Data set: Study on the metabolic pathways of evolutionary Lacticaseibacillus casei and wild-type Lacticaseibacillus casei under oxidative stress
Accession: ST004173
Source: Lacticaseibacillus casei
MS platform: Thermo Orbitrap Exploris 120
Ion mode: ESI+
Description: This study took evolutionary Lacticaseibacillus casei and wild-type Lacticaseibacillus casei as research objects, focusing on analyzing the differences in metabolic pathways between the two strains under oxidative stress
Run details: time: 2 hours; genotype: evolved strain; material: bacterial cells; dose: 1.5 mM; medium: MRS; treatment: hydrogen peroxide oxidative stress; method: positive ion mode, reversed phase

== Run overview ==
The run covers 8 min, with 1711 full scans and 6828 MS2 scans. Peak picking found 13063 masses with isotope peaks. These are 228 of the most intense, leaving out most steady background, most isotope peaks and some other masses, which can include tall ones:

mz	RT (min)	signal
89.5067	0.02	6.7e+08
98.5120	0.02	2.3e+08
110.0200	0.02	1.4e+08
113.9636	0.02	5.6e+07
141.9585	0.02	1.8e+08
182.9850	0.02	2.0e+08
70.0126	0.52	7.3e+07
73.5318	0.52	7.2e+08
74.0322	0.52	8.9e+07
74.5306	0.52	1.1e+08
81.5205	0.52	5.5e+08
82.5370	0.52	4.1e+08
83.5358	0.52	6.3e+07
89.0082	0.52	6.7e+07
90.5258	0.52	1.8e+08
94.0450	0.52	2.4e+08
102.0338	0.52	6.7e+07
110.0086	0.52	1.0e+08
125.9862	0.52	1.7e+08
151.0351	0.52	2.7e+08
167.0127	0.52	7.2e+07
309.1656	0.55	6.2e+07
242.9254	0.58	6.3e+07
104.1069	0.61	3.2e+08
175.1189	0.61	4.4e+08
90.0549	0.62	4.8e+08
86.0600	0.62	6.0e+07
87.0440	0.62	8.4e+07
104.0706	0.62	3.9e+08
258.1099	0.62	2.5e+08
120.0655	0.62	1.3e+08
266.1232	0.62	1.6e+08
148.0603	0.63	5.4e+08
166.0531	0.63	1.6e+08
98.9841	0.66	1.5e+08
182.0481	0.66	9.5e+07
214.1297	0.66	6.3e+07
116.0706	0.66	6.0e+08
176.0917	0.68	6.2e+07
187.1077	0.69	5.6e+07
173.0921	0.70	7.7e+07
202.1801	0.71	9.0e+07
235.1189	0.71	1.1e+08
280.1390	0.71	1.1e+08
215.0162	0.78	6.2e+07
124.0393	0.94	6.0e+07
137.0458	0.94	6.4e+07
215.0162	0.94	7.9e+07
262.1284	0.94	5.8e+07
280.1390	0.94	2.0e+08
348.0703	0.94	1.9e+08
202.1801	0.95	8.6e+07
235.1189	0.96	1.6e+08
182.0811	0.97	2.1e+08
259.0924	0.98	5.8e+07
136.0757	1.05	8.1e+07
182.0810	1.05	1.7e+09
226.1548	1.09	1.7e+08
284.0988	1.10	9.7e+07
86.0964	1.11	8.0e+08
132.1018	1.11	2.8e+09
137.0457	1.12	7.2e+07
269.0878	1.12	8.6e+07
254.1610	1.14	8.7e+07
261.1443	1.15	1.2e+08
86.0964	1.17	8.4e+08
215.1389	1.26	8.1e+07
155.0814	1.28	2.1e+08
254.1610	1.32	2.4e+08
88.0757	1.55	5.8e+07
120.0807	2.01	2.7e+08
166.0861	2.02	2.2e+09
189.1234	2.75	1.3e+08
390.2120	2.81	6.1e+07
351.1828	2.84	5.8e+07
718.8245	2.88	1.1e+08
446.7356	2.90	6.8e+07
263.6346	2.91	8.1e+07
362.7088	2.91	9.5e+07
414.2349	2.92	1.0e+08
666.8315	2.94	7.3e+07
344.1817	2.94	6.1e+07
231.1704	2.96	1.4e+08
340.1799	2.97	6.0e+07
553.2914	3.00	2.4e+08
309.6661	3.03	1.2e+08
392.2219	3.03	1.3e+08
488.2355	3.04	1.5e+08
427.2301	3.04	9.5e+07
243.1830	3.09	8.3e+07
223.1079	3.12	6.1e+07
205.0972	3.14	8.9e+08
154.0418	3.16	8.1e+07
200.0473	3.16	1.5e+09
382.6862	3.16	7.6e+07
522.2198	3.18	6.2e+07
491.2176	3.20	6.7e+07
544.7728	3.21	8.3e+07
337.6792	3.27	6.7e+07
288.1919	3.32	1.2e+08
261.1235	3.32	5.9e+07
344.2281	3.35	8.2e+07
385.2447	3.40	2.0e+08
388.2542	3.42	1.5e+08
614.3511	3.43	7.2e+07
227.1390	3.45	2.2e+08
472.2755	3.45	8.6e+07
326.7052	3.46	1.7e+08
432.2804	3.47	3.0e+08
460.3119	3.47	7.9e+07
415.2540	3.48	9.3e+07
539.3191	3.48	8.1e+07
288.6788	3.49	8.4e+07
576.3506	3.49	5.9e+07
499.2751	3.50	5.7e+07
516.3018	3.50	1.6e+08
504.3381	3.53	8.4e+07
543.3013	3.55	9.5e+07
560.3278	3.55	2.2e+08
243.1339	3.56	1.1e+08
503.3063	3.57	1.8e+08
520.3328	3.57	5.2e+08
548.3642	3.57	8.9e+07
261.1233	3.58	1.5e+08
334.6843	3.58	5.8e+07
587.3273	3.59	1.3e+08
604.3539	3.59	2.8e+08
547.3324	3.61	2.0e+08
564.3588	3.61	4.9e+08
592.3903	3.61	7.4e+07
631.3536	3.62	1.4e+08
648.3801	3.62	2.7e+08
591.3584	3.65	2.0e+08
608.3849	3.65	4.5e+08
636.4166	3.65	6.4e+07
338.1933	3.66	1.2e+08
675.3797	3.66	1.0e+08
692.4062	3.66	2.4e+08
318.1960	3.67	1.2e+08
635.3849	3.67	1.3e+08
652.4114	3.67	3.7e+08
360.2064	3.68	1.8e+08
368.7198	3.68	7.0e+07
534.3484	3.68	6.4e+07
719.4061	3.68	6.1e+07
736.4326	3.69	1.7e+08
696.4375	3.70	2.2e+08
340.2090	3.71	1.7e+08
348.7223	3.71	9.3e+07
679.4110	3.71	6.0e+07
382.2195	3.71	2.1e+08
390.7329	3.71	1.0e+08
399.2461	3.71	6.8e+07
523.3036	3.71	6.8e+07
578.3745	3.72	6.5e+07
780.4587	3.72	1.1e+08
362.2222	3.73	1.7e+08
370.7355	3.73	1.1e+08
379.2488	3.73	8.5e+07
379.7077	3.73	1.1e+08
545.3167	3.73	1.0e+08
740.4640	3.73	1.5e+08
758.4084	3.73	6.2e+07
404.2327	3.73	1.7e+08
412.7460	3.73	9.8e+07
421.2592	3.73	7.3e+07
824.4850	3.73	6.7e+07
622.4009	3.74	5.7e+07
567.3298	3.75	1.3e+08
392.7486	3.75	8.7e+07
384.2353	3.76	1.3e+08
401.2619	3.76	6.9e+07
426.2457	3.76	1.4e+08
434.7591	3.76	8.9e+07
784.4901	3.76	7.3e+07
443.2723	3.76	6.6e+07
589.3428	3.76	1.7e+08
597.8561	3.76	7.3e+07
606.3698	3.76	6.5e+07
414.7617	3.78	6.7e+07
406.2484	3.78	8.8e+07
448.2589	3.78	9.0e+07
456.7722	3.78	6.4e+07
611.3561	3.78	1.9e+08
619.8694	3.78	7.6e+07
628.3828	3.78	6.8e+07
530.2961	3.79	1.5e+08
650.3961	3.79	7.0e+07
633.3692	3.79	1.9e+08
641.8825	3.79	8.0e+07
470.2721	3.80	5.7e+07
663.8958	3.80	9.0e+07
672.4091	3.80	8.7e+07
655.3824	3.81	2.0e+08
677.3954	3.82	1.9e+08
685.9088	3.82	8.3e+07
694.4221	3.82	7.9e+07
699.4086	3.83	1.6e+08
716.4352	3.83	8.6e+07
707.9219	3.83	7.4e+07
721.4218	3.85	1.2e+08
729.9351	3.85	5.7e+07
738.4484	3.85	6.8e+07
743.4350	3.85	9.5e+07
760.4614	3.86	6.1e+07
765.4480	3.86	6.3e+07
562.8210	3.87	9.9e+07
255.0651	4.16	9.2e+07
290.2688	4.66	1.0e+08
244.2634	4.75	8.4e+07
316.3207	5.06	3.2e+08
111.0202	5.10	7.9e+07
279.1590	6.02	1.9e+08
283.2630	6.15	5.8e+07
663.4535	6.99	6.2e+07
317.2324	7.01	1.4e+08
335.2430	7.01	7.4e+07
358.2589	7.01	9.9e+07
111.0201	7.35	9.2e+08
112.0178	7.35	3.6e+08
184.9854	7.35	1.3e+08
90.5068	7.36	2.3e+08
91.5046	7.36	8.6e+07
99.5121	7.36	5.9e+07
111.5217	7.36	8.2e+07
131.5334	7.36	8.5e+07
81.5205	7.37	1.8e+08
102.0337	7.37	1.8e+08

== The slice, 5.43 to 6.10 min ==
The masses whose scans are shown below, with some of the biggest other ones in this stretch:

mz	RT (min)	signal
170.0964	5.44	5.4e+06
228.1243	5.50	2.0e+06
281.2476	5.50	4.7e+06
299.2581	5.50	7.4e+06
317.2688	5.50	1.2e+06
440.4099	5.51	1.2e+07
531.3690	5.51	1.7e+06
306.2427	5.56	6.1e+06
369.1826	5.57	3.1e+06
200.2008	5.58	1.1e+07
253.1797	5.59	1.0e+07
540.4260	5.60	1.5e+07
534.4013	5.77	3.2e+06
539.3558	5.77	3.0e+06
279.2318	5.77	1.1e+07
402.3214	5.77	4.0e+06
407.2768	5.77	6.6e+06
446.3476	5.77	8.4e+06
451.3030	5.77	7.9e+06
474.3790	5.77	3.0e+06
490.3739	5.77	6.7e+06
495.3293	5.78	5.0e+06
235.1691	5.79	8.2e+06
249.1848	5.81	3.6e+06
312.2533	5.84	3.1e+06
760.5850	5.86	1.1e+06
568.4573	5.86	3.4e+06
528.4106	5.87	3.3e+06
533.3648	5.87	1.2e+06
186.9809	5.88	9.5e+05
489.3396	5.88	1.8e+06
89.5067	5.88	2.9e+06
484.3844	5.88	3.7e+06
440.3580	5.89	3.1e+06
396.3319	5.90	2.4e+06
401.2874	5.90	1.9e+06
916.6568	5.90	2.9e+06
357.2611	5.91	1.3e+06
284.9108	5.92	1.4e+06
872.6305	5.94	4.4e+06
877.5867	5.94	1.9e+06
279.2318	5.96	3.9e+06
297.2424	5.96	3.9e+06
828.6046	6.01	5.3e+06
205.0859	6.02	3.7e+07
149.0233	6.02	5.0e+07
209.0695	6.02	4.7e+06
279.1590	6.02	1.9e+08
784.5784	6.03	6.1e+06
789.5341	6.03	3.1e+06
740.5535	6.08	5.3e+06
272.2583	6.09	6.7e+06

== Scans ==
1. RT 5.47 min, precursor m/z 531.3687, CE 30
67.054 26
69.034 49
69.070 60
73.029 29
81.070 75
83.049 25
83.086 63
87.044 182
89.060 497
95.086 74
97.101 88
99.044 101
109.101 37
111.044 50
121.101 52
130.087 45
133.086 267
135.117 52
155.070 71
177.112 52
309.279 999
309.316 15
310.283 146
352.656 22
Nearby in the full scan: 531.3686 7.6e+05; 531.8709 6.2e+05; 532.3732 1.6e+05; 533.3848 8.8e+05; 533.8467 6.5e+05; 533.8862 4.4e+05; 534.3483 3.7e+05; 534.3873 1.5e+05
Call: Small ions: 155.070 C8H11O3+, 135.117 C10H15+, 133.086 C6H13O3+, 121.101 C9H13+, 111.044 C6H7O2+, 99.044 C5H7O2+, 97.101 C7H13+, 95.086 C7H11+, 89.060 C4H9O2+, 87.044 C4H7O2+, 83.086 C6H11+, 81.070 C6H9+, 69.070 C5H9+. Often a marker: 133.086 (polyethylene glycol unit), 89.060 (polyethylene glycol unit); isomers are possible. Formula: undetermined. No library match.

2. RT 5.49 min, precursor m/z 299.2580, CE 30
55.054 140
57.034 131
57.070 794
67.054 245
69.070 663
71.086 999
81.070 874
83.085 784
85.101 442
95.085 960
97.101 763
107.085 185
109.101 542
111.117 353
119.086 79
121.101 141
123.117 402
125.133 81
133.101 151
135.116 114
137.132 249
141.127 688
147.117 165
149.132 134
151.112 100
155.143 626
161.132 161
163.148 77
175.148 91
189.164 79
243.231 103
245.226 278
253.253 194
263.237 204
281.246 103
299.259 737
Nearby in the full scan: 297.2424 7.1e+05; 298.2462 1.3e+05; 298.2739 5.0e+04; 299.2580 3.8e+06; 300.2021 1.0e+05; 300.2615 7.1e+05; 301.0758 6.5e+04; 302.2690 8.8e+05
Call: C18H35O3+; most likely C18H34O3 as [M+H]+. No structure assigned. Class: Fatty Acyls.
Peaks: 55.054 C4H7+; 57.034 C3H5O+; 57.070 C4H9+; 67.054 C5H7+; 69.070 C5H9+; 71.086 C5H11+; 81.070 C6H9+; 83.085 C6H11+; 85.101 C6H13+; 95.085 C7H11+; 97.101 C7H13+; 107.085 C8H11+; 109.101 C8H13+; 111.117 C8H15+; 119.086 C9H11+; 121.101 C9H13+; 123.117 C9H15+; 125.133 C9H17+; 133.101 C10H13+; 135.116 C10H15+; 137.132 C10H17+; 141.127 C9H17O+; 147.117 C11H15+; 149.132 C11H17+; 151.112 C10H15O+; 155.143 C10H19O+; 161.132 C12H17+; 163.148 C12H19+; 243.231 C15H31O2+ (C3H4O lost); 245.226 C18H29+ (3 H2O lost); 253.253 C17H33O+ (CH2O2 lost); 263.237 C18H31O+ (2 H2O lost); 299.259 C18H35O3+ precursor

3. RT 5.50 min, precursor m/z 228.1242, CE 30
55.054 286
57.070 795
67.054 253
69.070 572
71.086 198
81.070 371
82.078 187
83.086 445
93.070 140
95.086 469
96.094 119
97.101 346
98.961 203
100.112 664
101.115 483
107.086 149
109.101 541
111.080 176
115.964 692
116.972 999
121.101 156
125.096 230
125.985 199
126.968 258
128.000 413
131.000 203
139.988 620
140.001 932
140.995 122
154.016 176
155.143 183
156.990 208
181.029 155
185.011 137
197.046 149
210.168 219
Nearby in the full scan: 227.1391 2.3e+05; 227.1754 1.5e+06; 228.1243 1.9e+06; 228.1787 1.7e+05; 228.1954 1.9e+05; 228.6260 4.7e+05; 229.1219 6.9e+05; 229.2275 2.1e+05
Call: Small ions: 125.096 C8H13O+, 121.101 C9H13+, 111.080 C7H11O+, 109.101 C8H13+, 107.086 C8H11+, 100.112 C6H14N+, 97.101 C7H13+, 95.086 C7H11+, 93.070 C7H9+, 83.086 C6H11+, 81.070 C6H9+, 71.086 C5H11+, 69.070 C5H9+, 67.054 C5H7+, 57.070 C4H9+, 55.054 C4H7+. Formula: undetermined. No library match.

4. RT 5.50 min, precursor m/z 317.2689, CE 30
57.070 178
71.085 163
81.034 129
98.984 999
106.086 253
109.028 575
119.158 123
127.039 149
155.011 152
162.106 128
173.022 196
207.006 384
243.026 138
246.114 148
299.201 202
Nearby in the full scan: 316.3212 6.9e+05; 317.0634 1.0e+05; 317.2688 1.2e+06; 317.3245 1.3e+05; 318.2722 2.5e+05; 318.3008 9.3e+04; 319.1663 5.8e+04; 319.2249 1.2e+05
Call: Best ion formula, uncertain: C18H37O4+. A better scan would help confirm this.

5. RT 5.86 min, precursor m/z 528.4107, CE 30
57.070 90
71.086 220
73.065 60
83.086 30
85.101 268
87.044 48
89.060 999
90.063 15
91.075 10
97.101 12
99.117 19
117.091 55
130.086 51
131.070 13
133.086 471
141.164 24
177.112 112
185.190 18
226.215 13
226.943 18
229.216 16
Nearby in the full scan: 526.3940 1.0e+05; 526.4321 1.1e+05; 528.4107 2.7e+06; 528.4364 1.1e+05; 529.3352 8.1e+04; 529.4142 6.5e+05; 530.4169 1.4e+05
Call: Likely CCCCCCCCCCOCCOCCOCCOCCOCCOCCOCCOCCO or a close isomer (C26H54O9, [M+NH4]+). Class: Organooxygen compounds.
Peaks: 57.070 C4H9+; 71.086 C5H11+; 73.065 C4H9O+; 85.101 C6H13+; 87.044 C4H7O2+; 89.060 C4H9O2+; 117.091 C6H13O2+; 133.086 C6H13O3+; 177.112 C8H17O4+

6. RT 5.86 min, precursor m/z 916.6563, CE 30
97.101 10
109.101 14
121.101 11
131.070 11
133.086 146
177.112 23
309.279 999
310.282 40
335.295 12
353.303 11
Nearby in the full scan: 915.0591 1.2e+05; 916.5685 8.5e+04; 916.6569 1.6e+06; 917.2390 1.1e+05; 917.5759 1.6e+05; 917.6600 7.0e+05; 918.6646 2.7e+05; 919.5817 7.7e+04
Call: Tentatively CCCCCCCCC=CCCCCCCCC(=O)OCCOCCOCCOCCOCCOCCOCCOCCOCCOCCOCCOCCOCCOCCO or a related isomer (C46H90O16, [M+NH4]+).
Peaks: 133.086 C6H13O3+; 309.279 C20H37O2+

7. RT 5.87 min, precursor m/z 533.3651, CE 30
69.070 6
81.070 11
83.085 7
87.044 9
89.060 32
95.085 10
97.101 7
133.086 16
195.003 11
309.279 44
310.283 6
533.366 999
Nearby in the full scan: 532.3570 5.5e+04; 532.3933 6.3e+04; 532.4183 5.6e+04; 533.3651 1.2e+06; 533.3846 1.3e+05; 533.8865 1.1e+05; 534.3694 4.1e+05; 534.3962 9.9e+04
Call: Comes out with scan 5, and the two masses fit one molecule, C26H54O9, as [M+NH4]+ there and [M+Na]+ here. The ion is then C26H54NaO9+.
Peaks: 69.070 C5H9+; 81.070 C6H9+; 83.085 C6H11+; 87.044 C4H7O2+; 89.060 C4H9O2+; 95.085 C7H11+; 97.101 C7H13+; 133.086 C6H13O3+; 533.366 C26H54NaO9+ precursor

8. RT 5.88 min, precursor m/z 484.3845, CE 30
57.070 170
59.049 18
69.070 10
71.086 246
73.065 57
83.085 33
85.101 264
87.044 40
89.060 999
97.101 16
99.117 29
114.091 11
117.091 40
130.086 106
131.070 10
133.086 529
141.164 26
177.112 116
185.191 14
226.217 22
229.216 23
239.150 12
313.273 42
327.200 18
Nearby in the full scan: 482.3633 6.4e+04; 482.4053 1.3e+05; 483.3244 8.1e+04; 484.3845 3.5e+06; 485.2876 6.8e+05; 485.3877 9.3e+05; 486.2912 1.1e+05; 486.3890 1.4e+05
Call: Tentatively CCCCCCCCCCOCCOCCOCCOCCOCCOCCOCCO or a related isomer (C24H50O8, [M+NH4]+). Class: Organooxygen compounds.
Peaks: 57.070 C4H9+; 71.086 C5H11+; 73.065 C4H9O+; 85.101 C6H13+; 89.060 C4H9O2+; 117.091 C6H13O2+; 133.086 C6H13O3+; 177.112 C8H17O4+

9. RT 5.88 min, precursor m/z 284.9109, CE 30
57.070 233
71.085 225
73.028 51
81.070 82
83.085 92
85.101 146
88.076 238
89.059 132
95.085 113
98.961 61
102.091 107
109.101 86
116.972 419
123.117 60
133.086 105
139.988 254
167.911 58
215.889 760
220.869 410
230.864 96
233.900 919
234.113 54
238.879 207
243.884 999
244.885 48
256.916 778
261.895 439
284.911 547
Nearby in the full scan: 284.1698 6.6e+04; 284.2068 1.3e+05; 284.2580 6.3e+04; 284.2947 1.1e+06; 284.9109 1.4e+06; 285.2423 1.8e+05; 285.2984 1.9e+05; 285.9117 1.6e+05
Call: Likely inorganic or metal-containing ion. The spectrum may be mixed.

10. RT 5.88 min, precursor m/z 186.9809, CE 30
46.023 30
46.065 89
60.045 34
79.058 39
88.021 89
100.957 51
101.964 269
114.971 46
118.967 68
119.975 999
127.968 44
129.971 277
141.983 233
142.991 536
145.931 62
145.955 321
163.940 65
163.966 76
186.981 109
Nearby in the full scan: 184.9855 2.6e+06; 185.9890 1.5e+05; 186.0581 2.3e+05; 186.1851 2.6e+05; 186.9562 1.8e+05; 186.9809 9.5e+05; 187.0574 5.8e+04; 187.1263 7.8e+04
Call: Likely inorganic or metal-containing ion.

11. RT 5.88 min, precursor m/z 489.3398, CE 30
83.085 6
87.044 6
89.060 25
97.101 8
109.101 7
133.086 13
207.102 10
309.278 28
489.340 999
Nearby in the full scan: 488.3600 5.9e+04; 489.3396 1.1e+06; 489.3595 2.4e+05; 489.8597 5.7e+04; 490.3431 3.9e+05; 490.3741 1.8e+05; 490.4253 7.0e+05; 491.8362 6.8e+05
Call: Comes out with scan 8, and together they fit one molecule, C24H50O8, as [M+NH4]+ there and [M+Na]+ here. So this ion is probably C24H50NaO8+.
Peaks: 83.085 C6H11+; 87.044 C4H7O2+; 89.060 C4H9O2+; 97.101 C7H13+; 109.101 C8H13+; 133.086 C6H13O3+; 207.102 C12H15O3+; 489.340 C24H50NaO8+ precursor

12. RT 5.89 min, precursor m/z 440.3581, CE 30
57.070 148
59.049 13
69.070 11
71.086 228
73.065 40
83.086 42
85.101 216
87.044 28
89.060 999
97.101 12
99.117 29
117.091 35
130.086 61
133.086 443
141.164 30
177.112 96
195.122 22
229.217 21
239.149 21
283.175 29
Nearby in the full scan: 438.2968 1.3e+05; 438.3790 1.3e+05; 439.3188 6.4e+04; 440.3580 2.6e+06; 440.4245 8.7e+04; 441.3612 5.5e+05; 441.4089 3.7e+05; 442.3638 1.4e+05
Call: Tentatively CCCCCCCCCCOCCOCCOCCOCCOCCOCCO or a related isomer (C22H46O7, [M+NH4]+). Class: Organooxygen compounds.
Peaks: 57.070 C4H9+; 71.086 C5H11+; 83.086 C6H11+; 85.101 C6H13+; 89.060 C4H9O2+; 133.086 C6H13O3+; 177.112 C8H17O4+

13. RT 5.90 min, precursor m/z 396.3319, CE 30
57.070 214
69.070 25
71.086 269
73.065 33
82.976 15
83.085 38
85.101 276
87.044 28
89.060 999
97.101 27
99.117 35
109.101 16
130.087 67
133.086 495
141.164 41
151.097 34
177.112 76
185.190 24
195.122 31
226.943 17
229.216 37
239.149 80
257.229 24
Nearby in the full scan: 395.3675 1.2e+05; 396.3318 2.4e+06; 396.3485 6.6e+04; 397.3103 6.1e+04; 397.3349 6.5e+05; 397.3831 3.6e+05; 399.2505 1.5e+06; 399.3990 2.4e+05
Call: Tentatively 2-[2-[2-[2-(2-decoxyethoxy)ethoxy]ethoxy]ethoxy]ethanol, CCCCCCCCCCOCCOCCOCCOCCOCCO or a related isomer (C20H42O6, [M+NH4]+). Class: Organooxygen compounds.
Peaks: 57.070 C4H9+; 71.086 C5H11+; 85.101 C6H13+; 89.060 C4H9O2+; 133.086 C6H13O3+; 141.164 C10H21+; 177.112 C8H17O4+; 239.149 C10H23O6+

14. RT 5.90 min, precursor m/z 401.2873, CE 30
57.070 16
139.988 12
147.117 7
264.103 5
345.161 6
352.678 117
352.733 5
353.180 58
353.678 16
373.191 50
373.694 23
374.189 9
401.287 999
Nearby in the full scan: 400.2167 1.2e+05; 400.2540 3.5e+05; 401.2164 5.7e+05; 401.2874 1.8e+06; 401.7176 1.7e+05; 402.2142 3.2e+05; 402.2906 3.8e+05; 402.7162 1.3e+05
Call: Elutes with scan 13, and the two masses fit one molecule, C20H42O6, as [M+NH4]+ there and [M+Na]+ here. So this ion is probably C20H42NaO6+.

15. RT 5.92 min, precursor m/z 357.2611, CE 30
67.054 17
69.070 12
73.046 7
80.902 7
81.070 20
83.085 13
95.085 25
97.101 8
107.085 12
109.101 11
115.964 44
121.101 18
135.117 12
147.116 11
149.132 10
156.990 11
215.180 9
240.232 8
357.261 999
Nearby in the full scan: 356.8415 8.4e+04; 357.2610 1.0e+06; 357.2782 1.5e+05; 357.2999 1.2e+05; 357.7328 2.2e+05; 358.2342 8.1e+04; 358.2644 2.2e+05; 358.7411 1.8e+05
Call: Ion formula C18H38NaO5+; adduct and structure open. Class: Organooxygen compounds. Another ion of the same compound would help confirm this.
Peaks: 67.054 C5H7+; 69.070 C5H9+; 81.070 C6H9+; 83.085 C6H11+; 95.085 C7H11+; 97.101 C7H13+; 107.085 C8H11+; 109.101 C8H13+; 121.101 C9H13+; 135.117 C10H15+; 147.116 C11H15+; 149.132 C11H17+; 215.180 C16H23+; 357.261 C18H38NaO5+ precursor

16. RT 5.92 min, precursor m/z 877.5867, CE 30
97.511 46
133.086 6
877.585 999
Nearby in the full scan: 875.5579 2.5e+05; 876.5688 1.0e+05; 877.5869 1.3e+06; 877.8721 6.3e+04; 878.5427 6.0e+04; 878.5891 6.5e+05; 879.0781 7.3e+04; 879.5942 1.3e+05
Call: Ion formula C44H86NaO15+; adduct and structure open. Another ion of the same compound would help confirm this.

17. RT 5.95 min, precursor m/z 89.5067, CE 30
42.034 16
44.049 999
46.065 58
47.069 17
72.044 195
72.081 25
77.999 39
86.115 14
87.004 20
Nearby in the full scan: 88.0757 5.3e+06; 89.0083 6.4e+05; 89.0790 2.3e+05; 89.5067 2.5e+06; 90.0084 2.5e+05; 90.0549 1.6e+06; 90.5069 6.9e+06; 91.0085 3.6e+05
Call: Formula: undetermined. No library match. The spectrum may be mixed.

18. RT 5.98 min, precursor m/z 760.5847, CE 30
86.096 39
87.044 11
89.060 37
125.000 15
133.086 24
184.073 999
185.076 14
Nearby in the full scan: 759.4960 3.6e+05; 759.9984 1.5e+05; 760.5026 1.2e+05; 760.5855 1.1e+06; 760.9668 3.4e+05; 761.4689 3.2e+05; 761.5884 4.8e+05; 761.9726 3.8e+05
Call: phosphatidylcholine; PC 34:1; C42H82NO8P; [M+H]+.
Peaks: 184.073 C5H15NO4P+

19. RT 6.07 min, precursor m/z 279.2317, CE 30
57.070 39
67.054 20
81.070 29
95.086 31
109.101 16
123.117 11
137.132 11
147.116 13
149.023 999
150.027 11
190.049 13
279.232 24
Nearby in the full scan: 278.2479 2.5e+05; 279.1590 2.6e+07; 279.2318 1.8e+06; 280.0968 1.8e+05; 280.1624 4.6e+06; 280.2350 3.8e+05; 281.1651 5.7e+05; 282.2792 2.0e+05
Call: Ion formula C18H31O2+; adduct and structure open. Possibly formed in the source. Much of the strong signal is not assigned to this ion. The spectrum may be mixed.

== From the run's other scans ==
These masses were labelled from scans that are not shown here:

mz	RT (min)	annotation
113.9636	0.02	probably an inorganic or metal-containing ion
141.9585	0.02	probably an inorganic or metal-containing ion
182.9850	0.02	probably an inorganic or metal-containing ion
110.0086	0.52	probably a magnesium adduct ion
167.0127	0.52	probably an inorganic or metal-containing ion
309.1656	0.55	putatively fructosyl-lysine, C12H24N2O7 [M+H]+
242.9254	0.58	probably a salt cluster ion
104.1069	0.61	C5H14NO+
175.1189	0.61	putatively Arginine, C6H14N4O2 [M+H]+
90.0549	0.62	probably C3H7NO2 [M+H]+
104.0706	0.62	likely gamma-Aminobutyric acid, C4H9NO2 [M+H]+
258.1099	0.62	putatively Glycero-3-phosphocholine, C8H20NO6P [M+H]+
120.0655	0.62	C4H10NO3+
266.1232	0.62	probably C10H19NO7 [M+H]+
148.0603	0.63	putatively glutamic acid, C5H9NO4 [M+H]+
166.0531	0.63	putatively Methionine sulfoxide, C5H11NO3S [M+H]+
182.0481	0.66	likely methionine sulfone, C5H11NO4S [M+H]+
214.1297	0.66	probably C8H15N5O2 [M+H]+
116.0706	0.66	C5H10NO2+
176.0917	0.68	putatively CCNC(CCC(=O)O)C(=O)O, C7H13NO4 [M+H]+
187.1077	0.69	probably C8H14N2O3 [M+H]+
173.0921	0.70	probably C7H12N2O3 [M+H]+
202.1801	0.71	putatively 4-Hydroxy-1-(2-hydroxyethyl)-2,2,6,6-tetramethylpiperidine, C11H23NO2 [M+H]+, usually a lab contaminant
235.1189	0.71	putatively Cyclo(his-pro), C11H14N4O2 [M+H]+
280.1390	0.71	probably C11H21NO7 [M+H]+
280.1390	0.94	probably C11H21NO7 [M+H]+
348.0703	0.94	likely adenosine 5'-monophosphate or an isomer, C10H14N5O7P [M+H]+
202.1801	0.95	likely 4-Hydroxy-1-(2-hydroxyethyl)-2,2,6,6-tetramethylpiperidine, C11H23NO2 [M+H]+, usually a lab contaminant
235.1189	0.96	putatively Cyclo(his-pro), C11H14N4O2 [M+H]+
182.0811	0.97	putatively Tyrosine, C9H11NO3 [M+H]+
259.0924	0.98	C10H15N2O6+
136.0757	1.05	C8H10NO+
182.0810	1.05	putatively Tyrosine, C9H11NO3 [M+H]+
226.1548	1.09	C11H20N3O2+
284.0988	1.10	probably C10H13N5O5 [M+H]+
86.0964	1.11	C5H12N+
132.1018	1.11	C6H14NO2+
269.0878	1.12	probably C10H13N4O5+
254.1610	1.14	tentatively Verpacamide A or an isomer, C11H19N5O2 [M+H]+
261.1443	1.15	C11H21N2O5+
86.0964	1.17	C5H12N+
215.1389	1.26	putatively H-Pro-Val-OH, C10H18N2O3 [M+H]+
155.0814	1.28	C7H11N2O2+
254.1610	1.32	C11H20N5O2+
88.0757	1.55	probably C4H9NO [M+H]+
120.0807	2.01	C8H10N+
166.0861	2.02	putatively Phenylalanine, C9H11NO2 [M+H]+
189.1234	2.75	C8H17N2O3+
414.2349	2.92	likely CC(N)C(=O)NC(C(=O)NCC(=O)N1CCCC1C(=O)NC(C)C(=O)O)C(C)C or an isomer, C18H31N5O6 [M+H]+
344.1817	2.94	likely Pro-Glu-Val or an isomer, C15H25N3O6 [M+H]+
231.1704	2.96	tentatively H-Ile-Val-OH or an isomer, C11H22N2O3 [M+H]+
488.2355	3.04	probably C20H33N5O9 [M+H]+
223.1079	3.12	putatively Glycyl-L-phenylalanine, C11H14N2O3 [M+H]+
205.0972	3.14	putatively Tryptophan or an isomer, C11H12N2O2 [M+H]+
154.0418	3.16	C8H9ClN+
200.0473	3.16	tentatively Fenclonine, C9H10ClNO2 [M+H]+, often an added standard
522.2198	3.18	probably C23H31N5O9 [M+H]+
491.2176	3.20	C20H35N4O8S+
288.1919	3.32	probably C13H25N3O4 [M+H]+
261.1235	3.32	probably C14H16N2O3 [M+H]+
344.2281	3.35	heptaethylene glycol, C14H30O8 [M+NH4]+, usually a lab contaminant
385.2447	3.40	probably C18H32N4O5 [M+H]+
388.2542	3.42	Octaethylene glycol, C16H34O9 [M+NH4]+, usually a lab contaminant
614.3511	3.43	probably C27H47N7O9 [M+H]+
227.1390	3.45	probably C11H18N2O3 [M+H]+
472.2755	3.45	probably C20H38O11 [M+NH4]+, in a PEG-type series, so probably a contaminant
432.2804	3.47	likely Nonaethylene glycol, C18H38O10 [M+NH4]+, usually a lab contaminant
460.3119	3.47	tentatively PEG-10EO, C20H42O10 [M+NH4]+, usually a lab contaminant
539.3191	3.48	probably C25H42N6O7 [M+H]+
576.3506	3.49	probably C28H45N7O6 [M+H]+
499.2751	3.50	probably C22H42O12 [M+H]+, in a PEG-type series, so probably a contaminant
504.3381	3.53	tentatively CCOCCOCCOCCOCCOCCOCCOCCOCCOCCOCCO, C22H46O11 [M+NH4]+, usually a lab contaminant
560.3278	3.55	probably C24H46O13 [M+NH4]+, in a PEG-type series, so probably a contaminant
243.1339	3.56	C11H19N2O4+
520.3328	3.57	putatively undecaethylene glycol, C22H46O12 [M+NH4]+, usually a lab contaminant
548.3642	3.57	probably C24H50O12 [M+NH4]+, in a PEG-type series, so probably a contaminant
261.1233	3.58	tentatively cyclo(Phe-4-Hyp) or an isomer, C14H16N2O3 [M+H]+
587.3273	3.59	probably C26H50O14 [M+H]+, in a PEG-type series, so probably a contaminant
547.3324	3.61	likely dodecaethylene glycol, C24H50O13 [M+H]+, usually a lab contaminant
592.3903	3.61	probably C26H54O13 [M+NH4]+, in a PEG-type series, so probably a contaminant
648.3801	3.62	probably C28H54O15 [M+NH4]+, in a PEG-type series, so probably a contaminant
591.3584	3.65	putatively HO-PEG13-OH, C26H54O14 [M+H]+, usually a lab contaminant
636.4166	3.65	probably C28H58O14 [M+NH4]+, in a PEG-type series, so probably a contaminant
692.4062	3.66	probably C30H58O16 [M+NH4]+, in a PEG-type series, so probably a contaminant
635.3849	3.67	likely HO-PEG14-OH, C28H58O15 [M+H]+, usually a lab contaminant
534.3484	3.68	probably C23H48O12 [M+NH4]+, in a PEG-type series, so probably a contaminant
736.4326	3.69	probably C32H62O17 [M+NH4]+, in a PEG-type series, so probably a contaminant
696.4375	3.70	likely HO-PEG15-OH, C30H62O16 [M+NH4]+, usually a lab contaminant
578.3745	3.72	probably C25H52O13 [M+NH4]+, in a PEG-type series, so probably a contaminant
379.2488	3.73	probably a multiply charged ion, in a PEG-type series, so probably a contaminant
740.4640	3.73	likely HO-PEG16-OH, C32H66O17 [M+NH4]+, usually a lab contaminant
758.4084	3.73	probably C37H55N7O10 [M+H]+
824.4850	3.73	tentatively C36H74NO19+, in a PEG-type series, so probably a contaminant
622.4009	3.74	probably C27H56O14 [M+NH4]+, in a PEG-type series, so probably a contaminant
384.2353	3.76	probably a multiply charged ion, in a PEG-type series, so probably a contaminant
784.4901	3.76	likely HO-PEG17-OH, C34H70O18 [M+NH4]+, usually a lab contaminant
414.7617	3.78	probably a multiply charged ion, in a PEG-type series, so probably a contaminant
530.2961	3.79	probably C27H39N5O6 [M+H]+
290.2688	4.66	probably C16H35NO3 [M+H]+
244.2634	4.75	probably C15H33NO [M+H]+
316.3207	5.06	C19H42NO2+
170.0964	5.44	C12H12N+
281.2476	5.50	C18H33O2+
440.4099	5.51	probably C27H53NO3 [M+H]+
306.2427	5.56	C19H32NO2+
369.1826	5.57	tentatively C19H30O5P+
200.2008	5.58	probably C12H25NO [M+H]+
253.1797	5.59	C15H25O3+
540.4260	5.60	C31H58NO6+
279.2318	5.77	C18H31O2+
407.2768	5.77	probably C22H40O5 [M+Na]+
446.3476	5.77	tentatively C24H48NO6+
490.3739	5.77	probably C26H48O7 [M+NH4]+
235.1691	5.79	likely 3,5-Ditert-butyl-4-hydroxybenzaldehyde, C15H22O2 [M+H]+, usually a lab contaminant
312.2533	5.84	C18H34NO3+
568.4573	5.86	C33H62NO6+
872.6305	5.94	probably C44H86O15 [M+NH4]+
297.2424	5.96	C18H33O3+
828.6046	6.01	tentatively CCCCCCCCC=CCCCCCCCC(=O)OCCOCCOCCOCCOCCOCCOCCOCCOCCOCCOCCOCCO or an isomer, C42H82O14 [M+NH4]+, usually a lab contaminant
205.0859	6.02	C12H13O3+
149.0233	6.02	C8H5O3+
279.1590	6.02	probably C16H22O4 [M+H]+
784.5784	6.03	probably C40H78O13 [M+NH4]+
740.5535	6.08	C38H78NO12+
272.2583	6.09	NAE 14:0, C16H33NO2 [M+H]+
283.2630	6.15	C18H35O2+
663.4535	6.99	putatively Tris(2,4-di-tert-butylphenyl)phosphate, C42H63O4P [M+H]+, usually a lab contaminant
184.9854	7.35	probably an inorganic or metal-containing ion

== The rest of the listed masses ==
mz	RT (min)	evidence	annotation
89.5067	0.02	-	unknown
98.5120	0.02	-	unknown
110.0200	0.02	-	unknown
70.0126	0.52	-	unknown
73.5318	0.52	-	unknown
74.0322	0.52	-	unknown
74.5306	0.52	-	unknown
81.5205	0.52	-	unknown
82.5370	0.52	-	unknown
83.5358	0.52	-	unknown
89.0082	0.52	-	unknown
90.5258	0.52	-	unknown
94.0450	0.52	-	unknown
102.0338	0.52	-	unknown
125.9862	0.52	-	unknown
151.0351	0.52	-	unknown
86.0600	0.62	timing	probably [M+H-H2O]+ of the molecule that gives 104.0706 (likely gamma-Aminobutyric acid)
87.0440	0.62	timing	probably [M+H-NH3]+ of the molecule that gives 104.0706 (likely gamma-Aminobutyric acid)
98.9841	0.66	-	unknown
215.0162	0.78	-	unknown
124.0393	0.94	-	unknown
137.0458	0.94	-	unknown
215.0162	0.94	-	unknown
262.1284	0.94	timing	probably [M+H-H2O]+ of the molecule that gives 280.1390 (C11H21NO7)
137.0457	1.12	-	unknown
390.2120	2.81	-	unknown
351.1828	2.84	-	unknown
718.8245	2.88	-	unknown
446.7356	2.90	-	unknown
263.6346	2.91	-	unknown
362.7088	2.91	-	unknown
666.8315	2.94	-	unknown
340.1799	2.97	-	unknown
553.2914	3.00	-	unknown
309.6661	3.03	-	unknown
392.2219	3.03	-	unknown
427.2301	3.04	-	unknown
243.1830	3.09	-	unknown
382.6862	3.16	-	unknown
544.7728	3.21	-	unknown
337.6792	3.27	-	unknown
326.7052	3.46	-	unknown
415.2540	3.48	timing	probably [M+H]+ of the molecule that gives 432.2804 (likely Nonaethylene glycol), usually a lab contaminant
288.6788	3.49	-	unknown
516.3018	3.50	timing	probably [M+NH4]+ of the molecule that gives 499.2751 (C22H42O12), in a PEG-type series, so probably a contaminant
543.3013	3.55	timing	probably [M+H]+ of the molecule that gives 560.3278 (C24H46O13), in a PEG-type series, so probably a contaminant
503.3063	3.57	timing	probably [M+H]+ of the molecule that gives 520.3328 (putatively undecaethylene glycol), usually a lab contaminant
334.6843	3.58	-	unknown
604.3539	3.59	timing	probably [M+NH4]+ of the molecule that gives 587.3273 (C26H50O14), in a PEG-type series, so probably a contaminant
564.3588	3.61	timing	probably [M+NH4]+ of the molecule that gives 547.3324 (likely dodecaethylene glycol), usually a lab contaminant
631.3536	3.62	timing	probably [M+H]+ of the molecule that gives 648.3801 (C28H54O15), in a PEG-type series, so probably a contaminant
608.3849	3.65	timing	probably [M+NH4]+ of the molecule that gives 591.3584 (putatively HO-PEG13-OH), usually a lab contaminant
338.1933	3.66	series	probably an ethoxylated polymer, in a series with steps of C2H4O
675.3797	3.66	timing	probably [M+H]+ of the molecule that gives 692.4062 (C30H58O16), in a PEG-type series, so probably a contaminant
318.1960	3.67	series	probably an ethoxylated polymer, in a series with steps of C2H4O
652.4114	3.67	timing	probably [M+NH4]+ of the molecule that gives 635.3849 (likely HO-PEG14-OH), usually a lab contaminant
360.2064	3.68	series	probably an ethoxylated polymer, in a series with steps of C2H4O
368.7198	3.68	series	probably an ethoxylated polymer, in a series with steps of C2H4O
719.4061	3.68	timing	probably [M+H]+ of the molecule that gives 736.4326 (C32H62O17), in a PEG-type series, so probably a contaminant
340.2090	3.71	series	probably an ethoxylated polymer, in a series with steps of C2H4O
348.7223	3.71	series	probably an ethoxylated polymer, in a series with steps of C2H4O
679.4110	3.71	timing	probably [M+H]+ of the molecule that gives 696.4375 (likely HO-PEG15-OH), usually a lab contaminant
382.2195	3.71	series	probably an ethoxylated polymer, in a series with steps of C2H4O
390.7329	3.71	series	probably an ethoxylated polymer, in a series with steps of C2H4O
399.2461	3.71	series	probably an ethoxylated polymer, in a series with steps of C2H4O
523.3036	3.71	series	probably an ethoxylated polymer, in a series with steps of C2H4O
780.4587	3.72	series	probably an ethoxylated polymer, in a series with steps of C2H4O
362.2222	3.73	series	probably an ethoxylated polymer, in a series with steps of C2H4O
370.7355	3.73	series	probably an ethoxylated polymer, in a series with steps of C2H4O
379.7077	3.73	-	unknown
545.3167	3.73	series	probably an ethoxylated polymer, in a series with steps of C2H4O
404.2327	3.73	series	probably an ethoxylated polymer, in a series with steps of C2H4O
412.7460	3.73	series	probably an ethoxylated polymer, in a series with steps of C2H4O
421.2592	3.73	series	probably an ethoxylated polymer, in a series with steps of C2H4O
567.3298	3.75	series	probably an ethoxylated polymer, in a series with steps of C2H4O
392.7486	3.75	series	probably an ethoxylated polymer, in a series with steps of C2H4O
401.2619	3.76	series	probably an ethoxylated polymer, in a series with steps of C2H4O
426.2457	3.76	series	probably an ethoxylated polymer, in a series with steps of C2H4O
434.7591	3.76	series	probably an ethoxylated polymer, in a series with steps of C2H4O
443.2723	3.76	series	probably an ethoxylated polymer, in a series with steps of C2H4O
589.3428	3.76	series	probably an ethoxylated polymer, in a series with steps of C2H4O
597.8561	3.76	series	probably an ethoxylated polymer, in a series with steps of C2H4O
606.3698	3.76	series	probably an ethoxylated polymer, in a series with steps of C2H4O
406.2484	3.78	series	probably an ethoxylated polymer, in a series with steps of C2H4O
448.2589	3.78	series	probably an ethoxylated polymer, in a series with steps of C2H4O
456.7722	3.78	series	probably an ethoxylated polymer, in a series with steps of C2H4O
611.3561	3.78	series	probably an ethoxylated polymer, in a series with steps of C2H4O
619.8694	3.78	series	probably an ethoxylated polymer, in a series with steps of C2H4O
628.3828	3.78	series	probably an ethoxylated polymer, in a series with steps of C2H4O
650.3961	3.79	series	probably an ethoxylated polymer, in a series with steps of C2H4O
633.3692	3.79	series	probably an ethoxylated polymer, in a series with steps of C2H4O
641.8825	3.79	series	probably an ethoxylated polymer, in a series with steps of C2H4O
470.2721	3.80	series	probably an ethoxylated polymer, in a series with steps of C2H4O
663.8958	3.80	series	probably an ethoxylated polymer, in a series with steps of C2H4O
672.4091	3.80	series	probably an ethoxylated polymer, in a series with steps of C2H4O
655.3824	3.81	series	probably an ethoxylated polymer, in a series with steps of C2H4O
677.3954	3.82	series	probably an ethoxylated polymer, in a series with steps of C2H4O
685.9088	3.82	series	probably an ethoxylated polymer, in a series with steps of C2H4O
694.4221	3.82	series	probably an ethoxylated polymer, in a series with steps of C2H4O
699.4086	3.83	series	probably an ethoxylated polymer, in a series with steps of C2H4O
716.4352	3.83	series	probably an ethoxylated polymer, in a series with steps of C2H4O
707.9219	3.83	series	probably an ethoxylated polymer, in a series with steps of C2H4O
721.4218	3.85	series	probably an ethoxylated polymer, in a series with steps of C2H4O
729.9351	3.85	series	probably an ethoxylated polymer, in a series with steps of C2H4O
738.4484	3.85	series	probably an ethoxylated polymer, in a series with steps of C2H4O
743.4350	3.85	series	probably an ethoxylated polymer, in a series with steps of C2H4O
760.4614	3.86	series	probably an ethoxylated polymer, in a series with steps of C2H4O
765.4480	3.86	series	probably an ethoxylated polymer, in a series with steps of C2H4O
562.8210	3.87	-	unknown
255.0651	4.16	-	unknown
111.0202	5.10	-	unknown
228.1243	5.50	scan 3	unknown
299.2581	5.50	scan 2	probably C18H34O3 [M+H]+
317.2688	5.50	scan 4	tentatively C18H37O4+
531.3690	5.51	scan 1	unknown
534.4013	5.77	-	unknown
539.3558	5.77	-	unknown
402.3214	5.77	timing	probably [M+NH4]+ of the molecule that gives 407.2768 (C22H40O5)
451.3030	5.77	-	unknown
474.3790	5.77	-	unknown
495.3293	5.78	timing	probably [M+Na]+ of the molecule that gives 490.3739 (C26H48O7)
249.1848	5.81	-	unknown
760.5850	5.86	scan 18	PC 34:1, C42H82NO8P [M+H]+
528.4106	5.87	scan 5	likely CCCCCCCCCCOCCOCCOCCOCCOCCOCCOCCOCCO or an isomer, C26H54O9 [M+NH4]+, usually a lab contaminant
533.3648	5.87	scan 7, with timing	probably [M+Na]+ of the molecule that gives 528.4106 (likely CCCCCCCCCCOCCOCCOCCOCCOCCOCCOCCOCCO or an isomer), usually a lab contaminant
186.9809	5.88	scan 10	probably an inorganic or metal-containing ion
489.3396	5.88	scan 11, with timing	probably [M+Na]+ of the molecule that gives 484.3844 (tentatively CCCCCCCCCCOCCOCCOCCOCCOCCOCCOCCO or an isomer), usually a lab contaminant
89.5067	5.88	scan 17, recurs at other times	unknown (perhaps background, or a peak's tail)
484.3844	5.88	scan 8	tentatively CCCCCCCCCCOCCOCCOCCOCCOCCOCCOCCO or an isomer, C24H50O8 [M+NH4]+, usually a lab contaminant
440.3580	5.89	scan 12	tentatively CCCCCCCCCCOCCOCCOCCOCCOCCOCCO or an isomer, C22H46O7 [M+NH4]+, usually a lab contaminant
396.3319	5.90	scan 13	tentatively 2-[2-[2-[2-(2-decoxyethoxy)ethoxy]ethoxy]ethoxy]ethanol or an isomer, C20H42O6 [M+NH4]+, usually a lab contaminant
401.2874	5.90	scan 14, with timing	probably [M+Na]+ of the molecule that gives 396.3319 (C20H42O6), usually a lab contaminant
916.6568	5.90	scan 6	tentatively CCCCCCCCC=CCCCCCCCC(=O)OCCOCCOCCOCCOCCOCCOCCOCCOCCOCCOCCOCCOCCOCCO or an isomer, C46H90O16 [M+NH4]+, usually a lab contaminant
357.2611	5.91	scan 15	probably C18H38NaO5+
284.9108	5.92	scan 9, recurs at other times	probably an inorganic or metal-containing ion (perhaps background, or a peak's tail)
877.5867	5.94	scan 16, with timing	probably [M+Na]+ of the molecule that gives 872.6305 (C44H86O15)
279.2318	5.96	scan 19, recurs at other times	probably C18H31O2+ (the spectrum may be mixed) (perhaps background, or a peak's tail)
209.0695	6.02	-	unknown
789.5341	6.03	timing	probably [M+Na]+ of the molecule that gives 784.5784 (C40H78O13)
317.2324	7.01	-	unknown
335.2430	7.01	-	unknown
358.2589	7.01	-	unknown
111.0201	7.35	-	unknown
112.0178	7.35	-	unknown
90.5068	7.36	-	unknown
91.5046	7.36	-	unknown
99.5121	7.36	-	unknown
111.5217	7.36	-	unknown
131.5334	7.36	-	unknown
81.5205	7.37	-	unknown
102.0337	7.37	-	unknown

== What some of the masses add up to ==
- At 0.62 min, 3 masses probably come from one molecule, likely gamma-Aminobutyric acid (C4H9NO2): 104.0706 [M+H]+, 86.0600 [M+H-H2O]+ and 87.0440 [M+H-NH3]+.
- At 0.94 min, 2 masses probably come from one molecule, C11H21NO7: 280.1390 [M+H]+ and 262.1284 [M+H-H2O]+.
- At 3.47 min, 2 masses probably come from one molecule, likely Nonaethylene glycol (C18H38O10), usually a lab contaminant: 432.2804 [M+NH4]+ and 415.2540 [M+H]+.
- At 3.50 min, 2 masses probably come from one molecule, C22H42O12, in a PEG-type series, so probably a contaminant: 499.2751 [M+H]+ and 516.3018 [M+NH4]+.
- At 3.55 min, 2 masses probably come from one molecule, C24H46O13, in a PEG-type series, so probably a contaminant: 560.3278 [M+NH4]+ and 543.3013 [M+H]+.
- At 3.57 min, 2 masses probably come from one molecule, putatively undecaethylene glycol (C22H46O12), usually a lab contaminant: 520.3328 [M+NH4]+ and 503.3063 [M+H]+.
- At 3.59 min, 2 masses probably come from one molecule, C26H50O14, in a PEG-type series, so probably a contaminant: 587.3273 [M+H]+ and 604.3539 [M+NH4]+.
- At 3.61 min, 2 masses probably come from one molecule, likely dodecaethylene glycol (C24H50O13), usually a lab contaminant: 547.3324 [M+H]+ and 564.3588 [M+NH4]+.
- At 3.62 min, 2 masses probably come from one molecule, C28H54O15, in a PEG-type series, so probably a contaminant: 648.3801 [M+NH4]+ and 631.3536 [M+H]+.
- At 3.65 min, 2 masses probably come from one molecule, putatively HO-PEG13-OH (C26H54O14), usually a lab contaminant: 591.3584 [M+H]+ and 608.3849 [M+NH4]+.
- At 3.66 min, 2 masses probably come from one molecule, C30H58O16, in a PEG-type series, so probably a contaminant: 692.4062 [M+NH4]+ and 675.3797 [M+H]+.
- At 3.67 min, 2 masses probably come from one molecule, likely HO-PEG14-OH (C28H58O15), usually a lab contaminant: 635.3849 [M+H]+ and 652.4114 [M+NH4]+.
- At 3.69 min, 2 masses probably come from one molecule, C32H62O17, in a PEG-type series, so probably a contaminant: 736.4326 [M+NH4]+ and 719.4061 [M+H]+.
- At 3.70 min, 2 masses probably come from one molecule, likely HO-PEG15-OH (C30H62O16), usually a lab contaminant: 696.4375 [M+NH4]+ and 679.4110 [M+H]+.
- At 5.77 min, 2 masses probably come from one molecule, C26H48O7: 490.3739 [M+NH4]+ and 495.3293 [M+Na]+.
- At 5.77 min, 2 masses probably come from one molecule, C22H40O5: 407.2768 [M+Na]+ and 402.3214 [M+NH4]+.
- At 5.87 min, 2 masses probably come from one molecule, likely CCCCCCCCCCOCCOCCOCCOCCOCCOCCOCCOCCO or an isomer (C26H54O9), usually a lab contaminant: 528.4106 [M+NH4]+ and 533.3648 [M+Na]+.
- At 5.88 min, 2 masses probably come from one molecule, tentatively CCCCCCCCCCOCCOCCOCCOCCOCCOCCOCCO or an isomer (C24H50O8), usually a lab contaminant: 484.3844 [M+NH4]+ and 489.3396 [M+Na]+.
- At 5.90 min, 2 masses probably come from one molecule, tentatively 2-[2-[2-[2-(2-decoxyethoxy)ethoxy]ethoxy]ethoxy]ethanol or an isomer (C20H42O6), usually a lab contaminant: 396.3319 [M+NH4]+ and 401.2874 [M+Na]+.
- At 5.94 min, 2 masses probably come from one molecule, C44H86O15: 872.6305 [M+NH4]+ and 877.5867 [M+Na]+.
- At 6.03 min, 2 masses probably come from one molecule, C40H78O13: 784.5784 [M+NH4]+ and 789.5341 [M+Na]+.